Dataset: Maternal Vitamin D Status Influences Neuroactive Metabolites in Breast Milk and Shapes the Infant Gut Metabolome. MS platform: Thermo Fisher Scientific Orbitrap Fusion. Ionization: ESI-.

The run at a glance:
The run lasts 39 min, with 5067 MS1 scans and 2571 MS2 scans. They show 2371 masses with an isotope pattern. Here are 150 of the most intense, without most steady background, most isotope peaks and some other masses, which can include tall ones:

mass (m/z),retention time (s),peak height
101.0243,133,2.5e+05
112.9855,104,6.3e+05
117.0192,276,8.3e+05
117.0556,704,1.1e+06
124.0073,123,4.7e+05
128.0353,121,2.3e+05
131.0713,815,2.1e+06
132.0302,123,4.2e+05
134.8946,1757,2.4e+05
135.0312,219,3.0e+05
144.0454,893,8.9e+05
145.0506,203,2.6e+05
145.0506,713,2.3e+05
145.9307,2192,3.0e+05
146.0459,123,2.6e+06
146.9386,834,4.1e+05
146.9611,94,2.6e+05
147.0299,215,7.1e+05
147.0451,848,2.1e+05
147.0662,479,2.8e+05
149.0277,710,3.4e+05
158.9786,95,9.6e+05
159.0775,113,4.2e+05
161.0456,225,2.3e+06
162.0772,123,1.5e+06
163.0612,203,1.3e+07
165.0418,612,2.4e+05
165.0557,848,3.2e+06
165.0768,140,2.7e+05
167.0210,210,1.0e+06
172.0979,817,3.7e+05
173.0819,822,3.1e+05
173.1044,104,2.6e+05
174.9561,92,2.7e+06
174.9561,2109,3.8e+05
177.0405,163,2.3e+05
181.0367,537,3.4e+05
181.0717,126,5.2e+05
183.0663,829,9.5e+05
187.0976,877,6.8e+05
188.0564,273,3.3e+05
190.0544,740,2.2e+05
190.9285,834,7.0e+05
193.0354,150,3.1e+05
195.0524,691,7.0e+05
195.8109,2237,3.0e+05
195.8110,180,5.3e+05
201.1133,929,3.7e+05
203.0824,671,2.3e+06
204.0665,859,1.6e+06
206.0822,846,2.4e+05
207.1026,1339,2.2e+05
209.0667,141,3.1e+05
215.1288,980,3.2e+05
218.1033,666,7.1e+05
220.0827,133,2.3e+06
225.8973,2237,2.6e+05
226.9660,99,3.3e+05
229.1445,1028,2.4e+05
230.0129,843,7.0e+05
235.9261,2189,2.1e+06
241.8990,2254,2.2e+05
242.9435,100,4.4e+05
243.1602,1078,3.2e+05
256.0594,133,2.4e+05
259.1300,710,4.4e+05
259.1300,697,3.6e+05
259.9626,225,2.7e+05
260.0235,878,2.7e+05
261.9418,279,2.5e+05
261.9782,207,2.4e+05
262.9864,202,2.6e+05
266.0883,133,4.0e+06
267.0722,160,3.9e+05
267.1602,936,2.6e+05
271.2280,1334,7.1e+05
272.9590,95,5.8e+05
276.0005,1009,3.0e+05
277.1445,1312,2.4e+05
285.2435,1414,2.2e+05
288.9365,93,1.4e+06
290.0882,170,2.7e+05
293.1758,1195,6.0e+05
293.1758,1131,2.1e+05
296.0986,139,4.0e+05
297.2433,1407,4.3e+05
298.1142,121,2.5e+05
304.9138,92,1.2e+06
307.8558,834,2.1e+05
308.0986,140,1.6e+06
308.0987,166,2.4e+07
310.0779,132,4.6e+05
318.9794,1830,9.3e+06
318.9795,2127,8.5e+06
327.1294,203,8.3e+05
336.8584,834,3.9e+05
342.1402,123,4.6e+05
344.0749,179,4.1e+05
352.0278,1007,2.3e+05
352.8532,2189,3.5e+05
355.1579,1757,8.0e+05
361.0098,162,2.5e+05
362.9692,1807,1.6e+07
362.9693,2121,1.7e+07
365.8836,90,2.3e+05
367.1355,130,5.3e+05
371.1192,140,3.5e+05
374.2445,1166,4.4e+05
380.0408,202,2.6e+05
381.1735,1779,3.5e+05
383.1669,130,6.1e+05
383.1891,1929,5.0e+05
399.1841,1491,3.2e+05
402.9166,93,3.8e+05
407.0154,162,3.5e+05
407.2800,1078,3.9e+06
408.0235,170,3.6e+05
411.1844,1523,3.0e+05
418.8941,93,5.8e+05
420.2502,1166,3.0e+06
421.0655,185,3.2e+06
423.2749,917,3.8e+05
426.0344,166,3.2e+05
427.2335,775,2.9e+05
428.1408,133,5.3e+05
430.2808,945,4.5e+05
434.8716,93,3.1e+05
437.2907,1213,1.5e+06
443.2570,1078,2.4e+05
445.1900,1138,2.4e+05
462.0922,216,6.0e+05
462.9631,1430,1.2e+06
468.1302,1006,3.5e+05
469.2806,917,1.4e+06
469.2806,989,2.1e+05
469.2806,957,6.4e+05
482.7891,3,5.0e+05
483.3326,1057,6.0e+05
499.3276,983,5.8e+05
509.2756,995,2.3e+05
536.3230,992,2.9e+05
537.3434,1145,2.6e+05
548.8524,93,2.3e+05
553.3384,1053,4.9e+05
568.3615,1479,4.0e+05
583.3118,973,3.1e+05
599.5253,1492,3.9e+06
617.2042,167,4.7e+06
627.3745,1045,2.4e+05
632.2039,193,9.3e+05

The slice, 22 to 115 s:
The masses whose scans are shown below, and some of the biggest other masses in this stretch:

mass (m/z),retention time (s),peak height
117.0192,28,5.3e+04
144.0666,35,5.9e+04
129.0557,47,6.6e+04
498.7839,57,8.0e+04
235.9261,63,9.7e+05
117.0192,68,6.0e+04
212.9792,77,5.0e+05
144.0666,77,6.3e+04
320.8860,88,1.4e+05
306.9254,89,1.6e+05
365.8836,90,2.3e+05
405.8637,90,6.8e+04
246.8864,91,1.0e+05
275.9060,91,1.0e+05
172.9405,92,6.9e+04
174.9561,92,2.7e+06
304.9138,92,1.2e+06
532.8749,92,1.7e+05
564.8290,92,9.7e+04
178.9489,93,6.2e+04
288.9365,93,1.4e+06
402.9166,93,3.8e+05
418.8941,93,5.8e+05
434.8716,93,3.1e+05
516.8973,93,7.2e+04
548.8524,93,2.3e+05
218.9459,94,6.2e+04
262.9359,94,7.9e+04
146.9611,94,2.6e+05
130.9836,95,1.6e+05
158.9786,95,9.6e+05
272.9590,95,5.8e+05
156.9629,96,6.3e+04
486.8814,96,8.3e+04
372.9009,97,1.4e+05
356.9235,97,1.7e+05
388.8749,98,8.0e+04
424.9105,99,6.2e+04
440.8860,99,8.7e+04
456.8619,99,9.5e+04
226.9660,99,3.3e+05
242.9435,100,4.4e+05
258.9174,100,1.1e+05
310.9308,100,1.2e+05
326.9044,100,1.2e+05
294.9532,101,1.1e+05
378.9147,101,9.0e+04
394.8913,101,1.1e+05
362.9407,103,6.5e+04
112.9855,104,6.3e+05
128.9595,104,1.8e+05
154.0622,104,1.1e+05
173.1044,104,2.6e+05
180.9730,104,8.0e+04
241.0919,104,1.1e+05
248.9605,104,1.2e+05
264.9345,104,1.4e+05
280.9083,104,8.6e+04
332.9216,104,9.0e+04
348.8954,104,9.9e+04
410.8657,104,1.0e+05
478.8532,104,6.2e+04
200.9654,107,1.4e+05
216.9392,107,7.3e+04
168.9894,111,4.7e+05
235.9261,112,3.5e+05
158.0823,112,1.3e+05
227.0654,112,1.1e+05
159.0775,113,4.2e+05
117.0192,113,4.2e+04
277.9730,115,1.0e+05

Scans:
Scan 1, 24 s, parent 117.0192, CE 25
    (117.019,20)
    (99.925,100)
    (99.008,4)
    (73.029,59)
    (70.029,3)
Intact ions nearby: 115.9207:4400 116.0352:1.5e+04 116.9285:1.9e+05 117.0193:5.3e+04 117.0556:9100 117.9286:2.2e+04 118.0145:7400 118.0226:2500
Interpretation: Likely formula C4H6O4 ([M-H]-, ion C4H5O4-). The spectrum may be mixed.

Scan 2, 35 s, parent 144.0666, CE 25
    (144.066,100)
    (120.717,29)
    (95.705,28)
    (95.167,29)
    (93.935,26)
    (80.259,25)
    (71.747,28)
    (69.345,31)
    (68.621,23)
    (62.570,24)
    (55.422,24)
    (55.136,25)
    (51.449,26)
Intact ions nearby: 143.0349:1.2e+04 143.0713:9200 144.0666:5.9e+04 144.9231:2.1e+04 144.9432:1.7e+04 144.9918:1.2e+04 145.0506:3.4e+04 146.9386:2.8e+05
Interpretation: Ion formula C6H10NO3-; adduct and structure open. A better scan would help confirm this. Some main peaks are unassigned, so the spectrum may be mixed.

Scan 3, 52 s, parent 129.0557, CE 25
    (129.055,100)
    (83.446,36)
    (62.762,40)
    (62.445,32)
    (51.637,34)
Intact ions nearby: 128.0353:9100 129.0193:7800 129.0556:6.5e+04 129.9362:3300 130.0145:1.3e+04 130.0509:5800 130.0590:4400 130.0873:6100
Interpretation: Ion formula C6H9O3-; adduct and structure open. A better scan would help confirm this. Some main peaks are unassigned, so the spectrum may be mixed.

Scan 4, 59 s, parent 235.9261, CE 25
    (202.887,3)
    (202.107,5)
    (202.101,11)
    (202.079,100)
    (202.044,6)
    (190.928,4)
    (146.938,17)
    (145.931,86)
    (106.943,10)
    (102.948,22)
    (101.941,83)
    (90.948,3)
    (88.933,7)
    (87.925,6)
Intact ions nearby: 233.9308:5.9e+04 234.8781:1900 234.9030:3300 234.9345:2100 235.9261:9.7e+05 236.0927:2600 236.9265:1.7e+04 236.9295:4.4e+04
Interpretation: Likely inorganic or metal-containing ion.

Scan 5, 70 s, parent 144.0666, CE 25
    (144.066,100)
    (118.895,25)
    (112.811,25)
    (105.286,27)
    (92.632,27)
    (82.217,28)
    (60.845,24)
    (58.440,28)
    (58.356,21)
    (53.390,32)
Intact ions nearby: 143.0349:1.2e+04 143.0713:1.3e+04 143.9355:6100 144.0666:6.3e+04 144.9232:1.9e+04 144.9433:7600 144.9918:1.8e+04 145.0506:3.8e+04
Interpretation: Ion formula C6H10NO3-; adduct and structure open. A better scan would help confirm this. Some main peaks are unassigned, so the spectrum may be mixed.

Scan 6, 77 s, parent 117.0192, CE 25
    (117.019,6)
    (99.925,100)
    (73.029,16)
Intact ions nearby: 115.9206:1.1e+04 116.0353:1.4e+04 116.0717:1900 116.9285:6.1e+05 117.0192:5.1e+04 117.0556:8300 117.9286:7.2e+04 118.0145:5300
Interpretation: Likely formula C4H6O4 ([M-H]-, ion C4H5O4-). The spectrum may be mixed.

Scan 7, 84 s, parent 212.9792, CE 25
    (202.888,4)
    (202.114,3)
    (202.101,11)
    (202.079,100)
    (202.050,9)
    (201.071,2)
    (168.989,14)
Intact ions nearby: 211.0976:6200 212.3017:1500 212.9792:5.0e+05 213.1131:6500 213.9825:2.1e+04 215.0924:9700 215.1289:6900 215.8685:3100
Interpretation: Ion formula C4F7O2-; adduct and structure open. Some main peaks are unassigned, so the spectrum may be mixed.

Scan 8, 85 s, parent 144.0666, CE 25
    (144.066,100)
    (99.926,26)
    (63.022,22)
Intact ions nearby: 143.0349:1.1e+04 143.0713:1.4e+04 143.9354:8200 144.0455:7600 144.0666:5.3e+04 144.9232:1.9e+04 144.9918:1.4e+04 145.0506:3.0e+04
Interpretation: Ion formula C6H10NO3-; adduct and structure open. A better scan would help confirm this.

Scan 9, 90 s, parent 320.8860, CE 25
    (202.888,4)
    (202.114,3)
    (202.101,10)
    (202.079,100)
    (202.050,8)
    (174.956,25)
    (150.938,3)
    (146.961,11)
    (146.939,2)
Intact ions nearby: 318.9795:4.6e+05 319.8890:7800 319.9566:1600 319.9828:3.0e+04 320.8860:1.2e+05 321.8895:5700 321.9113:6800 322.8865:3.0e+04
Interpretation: Likely inorganic or metal-containing ion.

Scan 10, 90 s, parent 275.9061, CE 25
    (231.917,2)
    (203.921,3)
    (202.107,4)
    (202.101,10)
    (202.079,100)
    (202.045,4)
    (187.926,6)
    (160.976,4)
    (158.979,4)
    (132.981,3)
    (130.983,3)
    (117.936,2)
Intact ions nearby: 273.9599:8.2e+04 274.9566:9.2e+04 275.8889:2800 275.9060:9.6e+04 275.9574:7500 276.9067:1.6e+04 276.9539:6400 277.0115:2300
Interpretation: Likely inorganic or metal-containing ion.

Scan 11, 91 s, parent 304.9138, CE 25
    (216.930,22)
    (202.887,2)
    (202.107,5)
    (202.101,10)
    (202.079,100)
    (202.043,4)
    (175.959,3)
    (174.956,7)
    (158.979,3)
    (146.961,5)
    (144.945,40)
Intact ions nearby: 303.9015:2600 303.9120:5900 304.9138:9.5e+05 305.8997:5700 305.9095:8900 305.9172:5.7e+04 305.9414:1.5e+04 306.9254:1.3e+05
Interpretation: Likely inorganic or metal-containing ion.

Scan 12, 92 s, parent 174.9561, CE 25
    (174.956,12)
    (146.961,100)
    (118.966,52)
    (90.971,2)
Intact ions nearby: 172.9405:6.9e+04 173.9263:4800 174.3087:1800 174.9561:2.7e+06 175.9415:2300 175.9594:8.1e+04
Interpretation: Likely calcium adduct ion: CaC3H3O6-.

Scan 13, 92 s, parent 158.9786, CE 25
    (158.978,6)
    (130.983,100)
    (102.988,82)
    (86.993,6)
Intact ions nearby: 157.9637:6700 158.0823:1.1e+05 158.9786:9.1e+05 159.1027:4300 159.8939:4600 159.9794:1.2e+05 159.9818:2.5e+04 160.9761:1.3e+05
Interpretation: Likely magnesium adduct ion: MgC3H3O6-.

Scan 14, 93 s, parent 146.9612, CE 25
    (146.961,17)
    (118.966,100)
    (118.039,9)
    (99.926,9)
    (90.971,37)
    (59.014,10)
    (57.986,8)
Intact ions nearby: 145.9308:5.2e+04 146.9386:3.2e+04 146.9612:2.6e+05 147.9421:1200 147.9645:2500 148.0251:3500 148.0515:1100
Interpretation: Neutral losses: CO to 118.966.

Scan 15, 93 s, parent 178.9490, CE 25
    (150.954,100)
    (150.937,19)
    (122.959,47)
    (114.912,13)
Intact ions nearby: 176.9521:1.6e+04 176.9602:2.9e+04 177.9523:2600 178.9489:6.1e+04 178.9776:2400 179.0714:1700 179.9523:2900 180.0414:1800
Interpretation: Likely inorganic or metal-containing ion.

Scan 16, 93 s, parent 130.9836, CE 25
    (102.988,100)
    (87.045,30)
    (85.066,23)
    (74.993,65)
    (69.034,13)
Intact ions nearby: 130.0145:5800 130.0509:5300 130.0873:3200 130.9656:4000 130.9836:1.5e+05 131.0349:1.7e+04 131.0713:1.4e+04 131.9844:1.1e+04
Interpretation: Neutral losses: CO to 102.988.

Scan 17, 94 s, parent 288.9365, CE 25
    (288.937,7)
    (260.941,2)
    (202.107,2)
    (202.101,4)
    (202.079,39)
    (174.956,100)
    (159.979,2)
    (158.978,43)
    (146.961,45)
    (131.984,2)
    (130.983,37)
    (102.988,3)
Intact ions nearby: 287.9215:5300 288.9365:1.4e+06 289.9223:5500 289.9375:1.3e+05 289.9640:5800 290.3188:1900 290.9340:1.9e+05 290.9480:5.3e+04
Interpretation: Likely inorganic or metal-containing ion.

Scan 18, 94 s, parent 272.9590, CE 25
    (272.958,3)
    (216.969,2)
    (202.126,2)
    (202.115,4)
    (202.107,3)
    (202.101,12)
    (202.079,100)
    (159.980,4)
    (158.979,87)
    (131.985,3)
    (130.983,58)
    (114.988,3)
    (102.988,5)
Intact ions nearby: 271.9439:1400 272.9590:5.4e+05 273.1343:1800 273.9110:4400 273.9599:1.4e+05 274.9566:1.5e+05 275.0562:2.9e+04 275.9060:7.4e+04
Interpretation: Likely inorganic or metal-containing ion. A better scan would help confirm this.

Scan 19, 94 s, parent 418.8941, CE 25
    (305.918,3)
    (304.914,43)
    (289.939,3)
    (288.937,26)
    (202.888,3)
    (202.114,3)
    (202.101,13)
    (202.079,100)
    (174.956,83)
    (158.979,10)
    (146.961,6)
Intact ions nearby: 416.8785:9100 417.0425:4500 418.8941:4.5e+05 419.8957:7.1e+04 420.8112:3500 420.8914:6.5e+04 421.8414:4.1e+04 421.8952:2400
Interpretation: Likely inorganic or metal-containing ion.

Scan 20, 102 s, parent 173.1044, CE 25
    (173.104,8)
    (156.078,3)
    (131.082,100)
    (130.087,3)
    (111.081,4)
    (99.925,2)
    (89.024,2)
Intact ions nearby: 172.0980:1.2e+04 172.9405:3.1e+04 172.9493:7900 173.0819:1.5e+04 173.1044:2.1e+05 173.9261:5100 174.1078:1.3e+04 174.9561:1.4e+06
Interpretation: Likely formula C6H14N4O2 ([M-H]-, ion C6H13N4O2-). Likely class: Carboxylic acids and derivatives.
Peak assignments: 131.082 C5H11N2O2-; 173.104 C6H13N4O2- precursor
Structure candidates for C6H14N4O2 [M-H]-, most likely first: Arginine, NC(N)=NCCCC(N)C(=O)O, p=45%; 3-amino-5-(diaminomethylideneamino)pentanoic acid, N=C(N)NCCC(N)CC(=O)O, p=4%; 2-amino-4-[carbamimidoyl(methyl)amino]butanoic acid, CN(CCC(N)C(=O)O)C(=N)N, p=3%; none of these, p=48%

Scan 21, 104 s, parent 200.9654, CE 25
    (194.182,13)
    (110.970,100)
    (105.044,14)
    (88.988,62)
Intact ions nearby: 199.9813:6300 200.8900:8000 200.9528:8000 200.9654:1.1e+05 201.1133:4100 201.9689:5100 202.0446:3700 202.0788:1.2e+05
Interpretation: Likely inorganic or metal-containing ion.

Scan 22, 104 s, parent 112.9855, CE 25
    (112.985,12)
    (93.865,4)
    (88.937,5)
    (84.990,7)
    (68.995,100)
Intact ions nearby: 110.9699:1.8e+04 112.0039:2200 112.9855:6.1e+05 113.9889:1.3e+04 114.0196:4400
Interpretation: Likely formula C2HF3O2 ([M-H]-, ion C2F3O2-).
Peak assignments: 68.995 CF3-; 84.990 CF3O-; 112.985 C2F3O2- precursor
Structure candidates for C2HF3O2 [M-H]-, most likely first: Trifluoroacetic acid, O=C(O)C(F)(F)F, p=48%; 2,2-difluoro-2-hydroxyacetyl fluoride, O=C(F)C(O)(F)F, p=13%; fluoro 2,2-difluoroacetate, O=C(OF)C(F)F, p=3%; none of these, p=36%

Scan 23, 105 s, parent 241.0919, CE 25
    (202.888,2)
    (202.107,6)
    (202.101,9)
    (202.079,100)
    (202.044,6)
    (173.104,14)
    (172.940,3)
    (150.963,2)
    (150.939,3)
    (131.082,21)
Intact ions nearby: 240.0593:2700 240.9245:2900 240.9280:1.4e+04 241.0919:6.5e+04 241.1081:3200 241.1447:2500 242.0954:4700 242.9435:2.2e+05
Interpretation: Comes out with scan 20, and the two masses fit one molecule, C6H14N4O2, as [M-H]- there and [M-H+HCOONa]- here. The ion is then C7H14N4NaO4-.

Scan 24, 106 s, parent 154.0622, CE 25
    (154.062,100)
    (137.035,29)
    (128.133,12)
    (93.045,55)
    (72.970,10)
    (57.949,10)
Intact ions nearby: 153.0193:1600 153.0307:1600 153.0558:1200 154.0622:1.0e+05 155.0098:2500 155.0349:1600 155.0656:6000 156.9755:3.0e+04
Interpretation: Tentatively histidine, NC(Cc1c[nH]cn1)C(=O)O or a related isomer (C6H9N3O2, [M-H]-). Likely class: Carboxylic acids and derivatives.
Peak assignments: 93.045 C5H5N2-; 137.035 C6H5N2O2-; 154.062 C6H8N3O2- precursor
Structure candidates for C6H9N3O2 [M-H]-, most likely first: histidine, NC(Cc1c[nH]cn1)C(=O)O, p=49%; 3-Imidazolyl-alanine, NC(Cc1ncc[nH]1)C(=O)O, p=11%; none of these, p=40%

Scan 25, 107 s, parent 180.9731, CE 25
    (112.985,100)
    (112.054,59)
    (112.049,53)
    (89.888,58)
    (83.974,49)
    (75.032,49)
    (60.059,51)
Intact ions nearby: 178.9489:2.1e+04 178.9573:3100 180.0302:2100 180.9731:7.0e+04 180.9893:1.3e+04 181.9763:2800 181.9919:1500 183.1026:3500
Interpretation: Comes out with scan 22, and the two masses fit one molecule, C2HF3O2, as [M-H]- there and [M-H+HCOONa]- here. That would make the ion C3HF3NaO4-.

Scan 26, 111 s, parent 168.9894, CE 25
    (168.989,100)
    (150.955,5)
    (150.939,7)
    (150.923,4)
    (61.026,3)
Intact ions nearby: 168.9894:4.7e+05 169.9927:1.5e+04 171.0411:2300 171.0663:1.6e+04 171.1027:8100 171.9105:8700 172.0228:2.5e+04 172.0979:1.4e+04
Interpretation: Likely inorganic or metal-containing ion.

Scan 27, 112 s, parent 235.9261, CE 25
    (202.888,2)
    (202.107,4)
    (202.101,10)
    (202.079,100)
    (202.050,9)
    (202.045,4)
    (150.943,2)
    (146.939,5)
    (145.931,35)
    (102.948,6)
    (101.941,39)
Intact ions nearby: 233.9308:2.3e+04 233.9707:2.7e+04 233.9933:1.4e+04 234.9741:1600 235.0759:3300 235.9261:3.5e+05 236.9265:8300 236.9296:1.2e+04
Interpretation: Likely inorganic or metal-containing ion.

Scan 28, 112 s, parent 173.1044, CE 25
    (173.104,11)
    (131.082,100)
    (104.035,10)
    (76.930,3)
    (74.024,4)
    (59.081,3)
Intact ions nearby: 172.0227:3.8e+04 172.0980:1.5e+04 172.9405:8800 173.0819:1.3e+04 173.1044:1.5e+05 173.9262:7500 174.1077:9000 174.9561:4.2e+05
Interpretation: Likely formula C6H14N4O2 ([M-H]-, ion C6H13N4O2-).
Peak assignments: 74.024 C2H4NO2-; 131.082 C5H11N2O2-; 173.104 C6H13N4O2- precursor
Structure candidates for C6H14N4O2 [M-H]-, most likely first: Arginine, NC(N)=NCCCC(N)C(=O)O, p=15%; none of these, p=85%

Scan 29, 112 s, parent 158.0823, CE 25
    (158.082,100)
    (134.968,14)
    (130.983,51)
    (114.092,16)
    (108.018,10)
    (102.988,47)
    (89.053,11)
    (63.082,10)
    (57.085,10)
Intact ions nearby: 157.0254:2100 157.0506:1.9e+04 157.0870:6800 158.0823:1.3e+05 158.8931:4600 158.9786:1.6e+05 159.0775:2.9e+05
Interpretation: Likely formula C7H13NO3 ([M-H]-, ion C7H12NO3-). Some main peaks are unassigned, so the spectrum may be mixed.

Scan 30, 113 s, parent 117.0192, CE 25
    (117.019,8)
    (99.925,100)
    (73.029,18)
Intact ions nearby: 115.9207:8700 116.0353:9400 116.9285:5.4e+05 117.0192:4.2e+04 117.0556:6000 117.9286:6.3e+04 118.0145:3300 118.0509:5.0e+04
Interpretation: Likely formula C4H6O4 ([M-H]-, ion C4H5O4-). The spectrum may be mixed.

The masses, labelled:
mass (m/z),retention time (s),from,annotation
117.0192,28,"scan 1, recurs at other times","probably C4H6O4 [M-H]- (the spectrum may be mixed) (perhaps background, or a peak's tail)"
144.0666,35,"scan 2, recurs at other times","probably C6H10NO3- (the spectrum may be mixed) (perhaps background, or a peak's tail)"
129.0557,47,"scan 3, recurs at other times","probably C6H9O3- (the spectrum may be mixed) (perhaps background, or a peak's tail)"
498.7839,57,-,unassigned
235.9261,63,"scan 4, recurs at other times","probably an inorganic or metal-containing ion (perhaps background, or a peak's tail)"
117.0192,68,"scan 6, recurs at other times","probably C4H6O4 [M-H]- (the spectrum may be mixed) (perhaps background, or a peak's tail)"
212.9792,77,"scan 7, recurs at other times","probably C4F7O2- (the spectrum may be mixed) (perhaps background, or a peak's tail)"
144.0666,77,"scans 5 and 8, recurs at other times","probably C6H10NO3- (the spectrum may be mixed) (perhaps background, or a peak's tail)"
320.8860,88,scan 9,probably an inorganic or metal-containing ion
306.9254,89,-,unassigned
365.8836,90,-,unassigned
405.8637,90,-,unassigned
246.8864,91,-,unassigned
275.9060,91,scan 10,probably an inorganic or metal-containing ion
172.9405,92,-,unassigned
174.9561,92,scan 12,probably a calcium adduct ion
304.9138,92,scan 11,probably an inorganic or metal-containing ion
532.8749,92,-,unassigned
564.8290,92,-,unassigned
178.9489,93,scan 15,probably an inorganic or metal-containing ion
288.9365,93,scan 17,probably an inorganic or metal-containing ion
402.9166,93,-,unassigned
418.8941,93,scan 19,probably an inorganic or metal-containing ion
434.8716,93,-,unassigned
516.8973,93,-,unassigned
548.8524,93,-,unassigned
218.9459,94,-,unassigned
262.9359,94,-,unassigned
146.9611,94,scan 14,unassigned
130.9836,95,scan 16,unassigned
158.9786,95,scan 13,probably a magnesium adduct ion
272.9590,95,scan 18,probably an inorganic or metal-containing ion
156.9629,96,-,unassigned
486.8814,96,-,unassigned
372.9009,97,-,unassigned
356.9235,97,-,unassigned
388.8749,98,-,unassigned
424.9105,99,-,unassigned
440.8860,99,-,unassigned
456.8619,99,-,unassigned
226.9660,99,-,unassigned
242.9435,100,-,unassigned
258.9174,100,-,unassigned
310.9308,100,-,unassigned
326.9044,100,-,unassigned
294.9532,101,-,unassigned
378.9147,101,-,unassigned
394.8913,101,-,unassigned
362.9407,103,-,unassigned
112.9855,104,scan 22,probably C2HF3O2 [M-H]-
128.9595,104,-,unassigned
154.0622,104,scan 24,"tentatively histidine or an isomer, C6H9N3O2 [M-H]-"
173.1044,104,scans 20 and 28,probably C6H14N4O2 [M-H]-
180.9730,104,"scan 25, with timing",probably [M-H+HCOONa]- of the molecule that gives 112.9855 (C2HF3O2)
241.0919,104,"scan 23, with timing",probably [M-H+HCOONa]- of the molecule that gives 173.1044 (C6H14N4O2)
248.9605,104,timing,probably [2M+Na-2H]- of the molecule that gives 112.9855 (C2HF3O2)
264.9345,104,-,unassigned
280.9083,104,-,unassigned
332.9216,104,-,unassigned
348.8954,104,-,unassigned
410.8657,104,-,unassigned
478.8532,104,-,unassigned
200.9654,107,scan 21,probably an inorganic or metal-containing ion
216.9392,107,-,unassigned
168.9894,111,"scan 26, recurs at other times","probably an inorganic or metal-containing ion (perhaps background, or a peak's tail)"
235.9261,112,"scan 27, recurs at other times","probably an inorganic or metal-containing ion (perhaps background, or a peak's tail)"
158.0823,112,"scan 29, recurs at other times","probably C7H13NO3 [M-H]- (the spectrum may be mixed) (perhaps background, or a peak's tail)"
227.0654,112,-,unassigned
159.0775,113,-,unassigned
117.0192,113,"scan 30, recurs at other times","probably C4H6O4 [M-H]- (the spectrum may be mixed) (perhaps background, or a peak's tail)"
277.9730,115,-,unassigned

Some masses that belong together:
- At 104 s, 3 masses probably come from one molecule, C2HF3O2: 112.9855 [M-H]-, 180.9730 [M-H+HCOONa]- and 248.9605 [2M+Na-2H]-.
- At 104 s, 2 masses probably come from one molecule, C6H14N4O2: 173.1044 [M-H]- and 241.0919 [M-H+HCOONa]-.